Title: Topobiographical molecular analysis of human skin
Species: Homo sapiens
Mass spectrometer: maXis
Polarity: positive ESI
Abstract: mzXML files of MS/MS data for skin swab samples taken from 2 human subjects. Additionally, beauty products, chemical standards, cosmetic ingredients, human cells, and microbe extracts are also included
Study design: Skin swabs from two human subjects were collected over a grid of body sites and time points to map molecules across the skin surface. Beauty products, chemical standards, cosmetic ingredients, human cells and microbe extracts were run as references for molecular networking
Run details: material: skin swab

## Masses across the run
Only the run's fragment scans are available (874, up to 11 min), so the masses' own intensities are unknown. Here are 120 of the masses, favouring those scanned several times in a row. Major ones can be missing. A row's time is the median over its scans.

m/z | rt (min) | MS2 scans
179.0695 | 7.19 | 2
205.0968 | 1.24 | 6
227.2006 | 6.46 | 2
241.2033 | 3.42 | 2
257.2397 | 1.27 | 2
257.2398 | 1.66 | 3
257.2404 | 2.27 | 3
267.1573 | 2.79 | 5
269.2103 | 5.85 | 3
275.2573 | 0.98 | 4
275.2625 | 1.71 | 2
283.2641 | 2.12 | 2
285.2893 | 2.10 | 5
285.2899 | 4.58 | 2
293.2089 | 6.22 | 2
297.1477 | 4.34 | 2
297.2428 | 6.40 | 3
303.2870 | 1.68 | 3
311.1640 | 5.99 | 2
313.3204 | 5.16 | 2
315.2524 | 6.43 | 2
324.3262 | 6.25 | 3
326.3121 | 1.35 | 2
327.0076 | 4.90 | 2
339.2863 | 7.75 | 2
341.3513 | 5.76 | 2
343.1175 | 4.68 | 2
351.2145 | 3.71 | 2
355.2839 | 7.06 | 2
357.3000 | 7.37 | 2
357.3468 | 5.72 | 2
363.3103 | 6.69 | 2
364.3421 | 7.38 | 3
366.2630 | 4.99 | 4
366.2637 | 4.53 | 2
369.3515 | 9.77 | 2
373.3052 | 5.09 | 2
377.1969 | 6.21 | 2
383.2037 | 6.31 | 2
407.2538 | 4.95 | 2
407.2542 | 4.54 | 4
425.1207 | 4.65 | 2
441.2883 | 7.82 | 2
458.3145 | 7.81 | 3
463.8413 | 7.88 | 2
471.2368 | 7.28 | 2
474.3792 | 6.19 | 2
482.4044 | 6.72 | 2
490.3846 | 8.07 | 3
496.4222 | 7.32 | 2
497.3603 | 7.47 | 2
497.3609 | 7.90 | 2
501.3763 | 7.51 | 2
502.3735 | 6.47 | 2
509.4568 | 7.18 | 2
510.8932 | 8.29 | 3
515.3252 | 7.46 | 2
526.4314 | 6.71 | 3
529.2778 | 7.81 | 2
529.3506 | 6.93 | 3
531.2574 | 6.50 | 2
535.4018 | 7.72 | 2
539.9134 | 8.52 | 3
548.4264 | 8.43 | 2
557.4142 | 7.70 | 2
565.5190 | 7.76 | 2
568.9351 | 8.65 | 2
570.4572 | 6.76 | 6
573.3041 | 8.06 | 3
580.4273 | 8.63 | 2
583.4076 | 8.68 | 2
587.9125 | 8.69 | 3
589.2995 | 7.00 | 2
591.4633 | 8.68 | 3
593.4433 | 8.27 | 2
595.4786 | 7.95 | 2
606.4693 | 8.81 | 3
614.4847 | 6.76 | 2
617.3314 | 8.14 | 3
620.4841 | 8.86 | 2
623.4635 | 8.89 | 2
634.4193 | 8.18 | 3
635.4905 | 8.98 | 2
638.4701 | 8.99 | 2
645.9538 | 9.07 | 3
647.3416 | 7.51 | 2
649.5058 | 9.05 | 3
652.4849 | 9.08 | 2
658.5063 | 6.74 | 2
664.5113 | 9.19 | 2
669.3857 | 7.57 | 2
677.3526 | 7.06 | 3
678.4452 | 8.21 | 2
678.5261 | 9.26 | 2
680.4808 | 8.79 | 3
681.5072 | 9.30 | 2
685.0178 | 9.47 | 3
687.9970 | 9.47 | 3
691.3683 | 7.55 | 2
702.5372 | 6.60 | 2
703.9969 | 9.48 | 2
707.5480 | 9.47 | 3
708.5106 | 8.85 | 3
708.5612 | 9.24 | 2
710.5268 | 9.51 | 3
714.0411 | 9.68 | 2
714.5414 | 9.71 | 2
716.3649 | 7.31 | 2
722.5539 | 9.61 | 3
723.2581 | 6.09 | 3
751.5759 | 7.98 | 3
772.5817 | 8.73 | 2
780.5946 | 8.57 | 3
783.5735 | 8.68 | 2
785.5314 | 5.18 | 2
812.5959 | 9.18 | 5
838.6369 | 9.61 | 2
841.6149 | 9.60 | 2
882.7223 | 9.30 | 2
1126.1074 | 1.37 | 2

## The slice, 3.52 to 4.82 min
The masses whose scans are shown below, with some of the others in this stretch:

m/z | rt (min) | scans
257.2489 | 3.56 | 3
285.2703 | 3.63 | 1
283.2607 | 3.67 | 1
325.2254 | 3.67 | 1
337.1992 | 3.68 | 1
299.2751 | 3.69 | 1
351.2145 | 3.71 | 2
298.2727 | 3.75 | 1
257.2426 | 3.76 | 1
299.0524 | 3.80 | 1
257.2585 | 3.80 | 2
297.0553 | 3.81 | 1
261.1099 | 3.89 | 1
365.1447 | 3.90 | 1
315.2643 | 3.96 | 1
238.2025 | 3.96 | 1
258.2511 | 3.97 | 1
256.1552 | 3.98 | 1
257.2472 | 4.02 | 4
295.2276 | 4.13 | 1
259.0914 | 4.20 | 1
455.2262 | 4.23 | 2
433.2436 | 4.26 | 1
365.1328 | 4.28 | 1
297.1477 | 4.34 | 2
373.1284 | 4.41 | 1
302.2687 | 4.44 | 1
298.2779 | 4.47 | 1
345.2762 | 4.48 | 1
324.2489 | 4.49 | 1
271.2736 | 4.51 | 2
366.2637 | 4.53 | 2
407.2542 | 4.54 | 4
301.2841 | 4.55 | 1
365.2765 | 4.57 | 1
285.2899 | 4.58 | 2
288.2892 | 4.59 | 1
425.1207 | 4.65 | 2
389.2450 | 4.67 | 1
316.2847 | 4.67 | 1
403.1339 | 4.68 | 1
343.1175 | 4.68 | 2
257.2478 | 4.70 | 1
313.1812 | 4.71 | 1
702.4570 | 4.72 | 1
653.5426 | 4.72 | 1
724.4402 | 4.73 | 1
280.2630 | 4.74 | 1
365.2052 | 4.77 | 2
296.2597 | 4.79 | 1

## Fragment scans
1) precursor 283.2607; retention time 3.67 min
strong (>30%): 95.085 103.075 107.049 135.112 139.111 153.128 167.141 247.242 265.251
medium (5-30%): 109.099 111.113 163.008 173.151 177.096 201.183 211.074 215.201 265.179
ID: Tentative composition C18H35O2+. Much of the strong signal is not assigned to this ion.

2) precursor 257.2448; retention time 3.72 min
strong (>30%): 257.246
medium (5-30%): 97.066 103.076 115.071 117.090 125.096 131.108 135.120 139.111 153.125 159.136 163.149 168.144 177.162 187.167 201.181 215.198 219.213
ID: Tentative composition C16H33O2+. A better scan would help confirm this.

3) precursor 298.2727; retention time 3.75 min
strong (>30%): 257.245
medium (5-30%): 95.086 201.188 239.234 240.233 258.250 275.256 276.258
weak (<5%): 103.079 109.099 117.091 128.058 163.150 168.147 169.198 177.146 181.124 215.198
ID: Tentative composition C18H36NO2+. Confidence 0.69.
Peaks: 95.086: C7H11+ | 109.099: C8H13+ | 117.091: C6H13O2+ | 215.198: C13H27O2+ (C5H9N lost) | 239.234: C16H31O+ (C2H5NO lost) | 240.233: C15H30NO+ (C3H6O lost) | 257.245: C16H33O2+ (C2H3N lost)

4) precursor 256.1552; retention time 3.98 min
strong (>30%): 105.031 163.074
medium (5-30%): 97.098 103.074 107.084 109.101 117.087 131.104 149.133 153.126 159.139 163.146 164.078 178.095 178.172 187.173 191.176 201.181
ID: Likely formula C13H18O4 ([M+NH4]+, ion C13H22NO4+). A better scan would help confirm this. Confidence 0.72.
Peaks: 103.074: C5H11O2+ | 105.031: C7H5O+ | 107.084: C8H11+ | 109.101: C8H13+ | 131.104: C7H15O2+ | 149.133: C11H17+ | 153.126: C10H17O+ | 159.139: C9H19O2+ (C4H3NO2 lost) | 163.074: C10H11O2+ | 163.146: C12H19+ (CH3NO4 lost)

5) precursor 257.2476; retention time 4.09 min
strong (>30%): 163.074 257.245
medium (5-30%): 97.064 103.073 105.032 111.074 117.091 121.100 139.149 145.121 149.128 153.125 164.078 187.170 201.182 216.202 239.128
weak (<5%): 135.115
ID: Tentative composition C16H33O2+. A better scan would help confirm this.

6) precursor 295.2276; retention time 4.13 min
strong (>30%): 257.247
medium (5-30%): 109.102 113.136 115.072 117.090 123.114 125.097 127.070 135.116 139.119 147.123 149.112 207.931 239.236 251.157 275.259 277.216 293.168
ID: Tentative composition C18H31O3+. A better scan would help confirm this. Much of the strong signal is not assigned to this ion.

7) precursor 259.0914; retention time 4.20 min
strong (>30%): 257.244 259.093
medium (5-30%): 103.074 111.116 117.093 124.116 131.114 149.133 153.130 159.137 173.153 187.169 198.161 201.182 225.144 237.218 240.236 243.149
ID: Tentative composition C13H16NaO4+. This ion alone may not settle the call. Much of the strong signal is not assigned to this ion.

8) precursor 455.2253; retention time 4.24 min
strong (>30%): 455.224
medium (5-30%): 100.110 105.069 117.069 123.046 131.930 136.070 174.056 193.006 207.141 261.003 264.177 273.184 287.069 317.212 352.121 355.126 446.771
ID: Composition C21H36NaO9+; not identified further. This ion alone may not settle the call.

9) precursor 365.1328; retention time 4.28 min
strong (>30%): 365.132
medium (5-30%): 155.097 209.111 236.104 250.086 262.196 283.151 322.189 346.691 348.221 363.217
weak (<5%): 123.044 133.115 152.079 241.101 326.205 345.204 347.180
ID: Tentative composition C20H22NaO5+. This ion alone may not settle the call.

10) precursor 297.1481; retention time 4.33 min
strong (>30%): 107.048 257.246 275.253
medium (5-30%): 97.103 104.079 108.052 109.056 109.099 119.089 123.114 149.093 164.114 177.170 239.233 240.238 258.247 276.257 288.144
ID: Composition C19H21O3+; not identified further. A better scan would help confirm this. Much of the strong signal is not assigned to this ion.

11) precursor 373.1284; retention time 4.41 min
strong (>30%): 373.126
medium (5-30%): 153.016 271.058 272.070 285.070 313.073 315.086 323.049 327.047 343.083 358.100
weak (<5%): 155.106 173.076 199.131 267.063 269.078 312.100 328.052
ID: Tentative composition C20H21O7+.

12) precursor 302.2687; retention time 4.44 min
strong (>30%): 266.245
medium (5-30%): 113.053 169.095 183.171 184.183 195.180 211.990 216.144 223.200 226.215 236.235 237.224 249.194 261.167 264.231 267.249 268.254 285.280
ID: Tentative composition C17H36NO3+. Confidence 0.58.
Peaks: 183.171: C12H23O+ | 226.215: C14H28NO+ (C3H8O2 lost) | 236.235: C16H30N+ | 266.245: C17H32NO+ (2 H2O lost)

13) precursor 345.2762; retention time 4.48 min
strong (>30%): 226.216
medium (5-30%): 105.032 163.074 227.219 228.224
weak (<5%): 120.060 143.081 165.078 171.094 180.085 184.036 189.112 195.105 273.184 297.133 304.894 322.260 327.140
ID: Likely CCCCCCCCCCCC(=O)NCCN(CCO)CC(=O)O or a close isomer (C18H36N2O4, [M+H]+). Confidence 0.74.
Peaks: 105.032: C7H5O+ | 163.074: C10H11O2+ | 189.112: C9H17O4+ | 226.216: C14H28NO+

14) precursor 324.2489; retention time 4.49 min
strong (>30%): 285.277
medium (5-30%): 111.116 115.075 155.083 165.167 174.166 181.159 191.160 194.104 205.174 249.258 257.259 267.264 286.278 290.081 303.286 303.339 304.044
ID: Tentative composition C17H35NNaO3+. This ion alone may not settle the call. Much of the strong signal is not assigned to this ion.

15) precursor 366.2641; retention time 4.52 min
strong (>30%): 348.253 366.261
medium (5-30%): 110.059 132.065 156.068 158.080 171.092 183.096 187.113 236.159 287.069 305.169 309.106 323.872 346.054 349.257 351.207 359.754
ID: Tentative composition C21H36NO4+.

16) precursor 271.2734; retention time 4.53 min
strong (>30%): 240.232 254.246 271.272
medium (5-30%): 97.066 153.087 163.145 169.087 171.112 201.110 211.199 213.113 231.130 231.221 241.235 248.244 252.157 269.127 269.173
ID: [M+H]+ of C16H34N2O; a weak lead is putrescine-C12:0, CCCCCCCCCCCC(=O)NCCCCN or something close to it. A better scan would help confirm this. Confidence 0.60.
Peaks: 97.066: C6H9O+ | 240.232: C15H30NO+ (CH5N lost) | 254.246: C16H32NO+ (NH3 lost) | 271.272: precursor

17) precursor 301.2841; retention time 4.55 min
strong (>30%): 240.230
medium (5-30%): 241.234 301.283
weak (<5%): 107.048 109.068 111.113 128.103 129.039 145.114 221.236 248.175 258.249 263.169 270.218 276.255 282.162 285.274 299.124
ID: Likely formula C17H36N2O2 ([M+H]+, ion C17H37N2O2+). A better scan would help confirm this. Confidence 0.84.
Candidates for C17H36N2O2 [M+H]+, with the chance of each: lauramidopropyl dimethylamine oxide, CCCCCCCCCCCC(=O)NCCC[N+](C)(C)[O-] (40%) | not listed (60%)
Peaks: 240.230: C15H30NO+ (C2H7NO lost) | 301.283: precursor

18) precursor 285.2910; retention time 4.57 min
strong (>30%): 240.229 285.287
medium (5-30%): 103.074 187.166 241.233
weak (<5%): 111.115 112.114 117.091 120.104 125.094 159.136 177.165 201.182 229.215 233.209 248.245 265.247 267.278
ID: Tentative composition C17H37N2O+. A better scan would help confirm this. Confidence 0.70.
Candidates for C17H36N2O [M+H]+, with the chance of each: N-[2-(dimethylamino)ethyl]tridecanamide, CCCCCCCCCCCCC(=O)NCCN(C)C (9%) | N-[3-(Dimethylamino)propyl]dodecanamide, CCCCCCCCCCCC(=O)NCCCN(C)C (8%) | N-[3-(ethylamino)propyl]dodecanamide, CCCCCCCCCCCC(=O)NCCCNCC (4%) | not listed (79%)
Peaks: 111.115: C8H15+ | 125.094: C8H13O+ | 240.229: C15H30NO+ (C2H7N lost) | 267.278: C17H35N2+ (H2O lost) | 285.287: precursor

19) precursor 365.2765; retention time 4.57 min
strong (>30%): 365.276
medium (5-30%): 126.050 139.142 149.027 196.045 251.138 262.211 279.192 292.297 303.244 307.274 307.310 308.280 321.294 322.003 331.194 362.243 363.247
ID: Likely Lauramidopropyl betaine, CCCCCCCCCCCC(=O)NCCC[N+](C)(C)CC(=O)[O-] or a close isomer (C19H38N2O3, [M+Na]+). A better scan would help confirm this. Confidence 0.74.
Peaks: 126.050: C4H9NNaO2+ | 251.138: C11H20N2NaO3+ | 262.211: C15H29NNaO+ | 279.192: C15H28NaO3+ (C4H10N2 lost) | 365.276: precursor

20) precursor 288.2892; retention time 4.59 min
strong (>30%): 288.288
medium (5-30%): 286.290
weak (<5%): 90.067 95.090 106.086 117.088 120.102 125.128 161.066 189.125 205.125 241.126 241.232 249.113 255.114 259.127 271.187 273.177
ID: Tentative composition C17H38NO2+. A better scan would help confirm this.

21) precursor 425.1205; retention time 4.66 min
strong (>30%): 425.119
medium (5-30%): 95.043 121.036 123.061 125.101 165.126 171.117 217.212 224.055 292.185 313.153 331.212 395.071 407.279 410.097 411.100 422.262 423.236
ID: Tentative composition C21H22NaO8+.

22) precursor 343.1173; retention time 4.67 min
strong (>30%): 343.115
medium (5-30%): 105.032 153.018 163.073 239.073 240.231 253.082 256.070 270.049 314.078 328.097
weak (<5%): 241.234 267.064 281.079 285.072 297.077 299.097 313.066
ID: Tentative composition C19H19O6+.

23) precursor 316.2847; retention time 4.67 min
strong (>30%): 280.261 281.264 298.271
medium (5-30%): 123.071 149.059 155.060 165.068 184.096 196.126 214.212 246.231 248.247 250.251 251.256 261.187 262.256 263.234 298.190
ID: Likely formula C18H37NO3 ([M+H]+, ion C18H38NO3+). Confidence 0.72.
Peaks: 250.251: C17H32N+ | 263.234: C18H31O+ (2 H2O + NH3 lost) | 280.261: C18H34NO+ (2 H2O lost) | 298.271: C18H36NO2+ (H2O lost)

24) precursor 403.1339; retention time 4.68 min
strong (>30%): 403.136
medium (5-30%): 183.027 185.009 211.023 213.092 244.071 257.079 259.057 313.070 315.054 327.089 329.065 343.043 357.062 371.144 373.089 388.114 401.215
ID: Tentative composition C21H23O8+. A better scan would help confirm this.

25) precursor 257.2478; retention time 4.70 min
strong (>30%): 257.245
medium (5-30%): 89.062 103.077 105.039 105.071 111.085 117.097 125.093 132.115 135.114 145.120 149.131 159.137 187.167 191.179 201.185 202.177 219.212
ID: Tentative composition C16H33O2+.

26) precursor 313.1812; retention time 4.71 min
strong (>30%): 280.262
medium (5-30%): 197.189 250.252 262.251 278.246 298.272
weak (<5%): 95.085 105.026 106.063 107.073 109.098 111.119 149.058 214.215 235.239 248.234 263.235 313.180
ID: Tentative composition C15H30NaO3S+. This ion alone may not settle the call. Much of the strong signal is not assigned to this ion.

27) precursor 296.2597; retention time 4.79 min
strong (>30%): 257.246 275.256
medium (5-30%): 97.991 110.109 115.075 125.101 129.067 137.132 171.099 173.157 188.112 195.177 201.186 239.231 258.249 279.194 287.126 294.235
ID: Tentative composition C18H34NO2+. Confidence 0.60.
Peaks: 115.075: C6H11O2+ | 137.132: C10H17+ | 257.246: C16H33O2+ (C2HN lost)

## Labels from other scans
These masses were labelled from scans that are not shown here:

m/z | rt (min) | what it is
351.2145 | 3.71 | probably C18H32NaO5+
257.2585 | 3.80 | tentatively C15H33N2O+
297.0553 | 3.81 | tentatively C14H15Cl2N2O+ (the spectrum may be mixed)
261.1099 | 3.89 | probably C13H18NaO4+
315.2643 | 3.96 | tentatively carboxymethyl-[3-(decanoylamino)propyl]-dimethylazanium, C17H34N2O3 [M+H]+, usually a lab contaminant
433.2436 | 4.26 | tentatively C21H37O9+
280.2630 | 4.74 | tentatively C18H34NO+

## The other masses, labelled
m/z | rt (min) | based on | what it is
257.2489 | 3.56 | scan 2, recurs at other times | tentatively C16H33O2+ (perhaps background, or a peak's tail)
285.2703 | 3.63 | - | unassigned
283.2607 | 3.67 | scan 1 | tentatively C18H35O2+ (the spectrum may be mixed)
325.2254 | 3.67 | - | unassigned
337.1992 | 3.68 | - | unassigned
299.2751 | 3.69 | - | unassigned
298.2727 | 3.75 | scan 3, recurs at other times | tentatively C18H36NO2+ (perhaps background, or a peak's tail)
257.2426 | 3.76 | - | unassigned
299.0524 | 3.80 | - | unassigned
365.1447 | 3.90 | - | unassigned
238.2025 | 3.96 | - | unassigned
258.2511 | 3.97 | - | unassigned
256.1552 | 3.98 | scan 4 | probably C13H18O4 [M+NH4]+
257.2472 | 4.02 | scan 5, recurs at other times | tentatively C16H33O2+ (perhaps background, or a peak's tail)
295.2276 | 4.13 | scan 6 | tentatively C18H31O3+ (the spectrum may be mixed)
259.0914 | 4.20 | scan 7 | tentatively C13H16NaO4+ (the spectrum may be mixed)
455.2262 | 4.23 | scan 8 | probably C21H36NaO9+
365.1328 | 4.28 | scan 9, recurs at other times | tentatively C20H22NaO5+ (perhaps background, or a peak's tail)
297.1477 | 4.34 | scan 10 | probably C19H21O3+ (the spectrum may be mixed)
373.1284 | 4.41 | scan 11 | tentatively C20H21O7+
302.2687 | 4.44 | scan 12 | tentatively C17H36NO3+
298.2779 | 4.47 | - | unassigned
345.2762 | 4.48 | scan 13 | likely CCCCCCCCCCCC(=O)NCCN(CCO)CC(=O)O or an isomer, C18H36N2O4 [M+H]+, usually a lab contaminant
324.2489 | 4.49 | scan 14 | tentatively C17H35NNaO3+ (the spectrum may be mixed)
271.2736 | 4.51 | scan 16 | tentatively putrescine-C12:0 or an isomer, C16H34N2O [M+H]+
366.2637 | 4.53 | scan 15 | tentatively C21H36NO4+
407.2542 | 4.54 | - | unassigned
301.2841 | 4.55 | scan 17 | probably C17H36N2O2 [M+H]+
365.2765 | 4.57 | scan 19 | likely Lauramidopropyl betaine or an isomer, C19H38N2O3 [M+Na]+, usually a lab contaminant
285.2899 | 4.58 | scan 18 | tentatively C17H37N2O+
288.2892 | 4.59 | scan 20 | tentatively C17H38NO2+
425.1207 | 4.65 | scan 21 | tentatively C21H22NaO8+
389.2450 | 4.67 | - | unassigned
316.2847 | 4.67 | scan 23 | probably C18H37NO3 [M+H]+
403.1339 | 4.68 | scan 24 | tentatively C21H23O8+
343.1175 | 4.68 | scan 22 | tentatively C19H19O6+
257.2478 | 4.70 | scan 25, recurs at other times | tentatively C16H33O2+ (perhaps background, or a peak's tail)
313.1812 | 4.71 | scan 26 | tentatively C15H30NaO3S+ (the spectrum may be mixed)
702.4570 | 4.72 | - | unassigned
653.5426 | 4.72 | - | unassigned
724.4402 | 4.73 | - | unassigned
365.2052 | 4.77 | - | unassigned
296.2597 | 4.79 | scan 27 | tentatively C18H34NO2+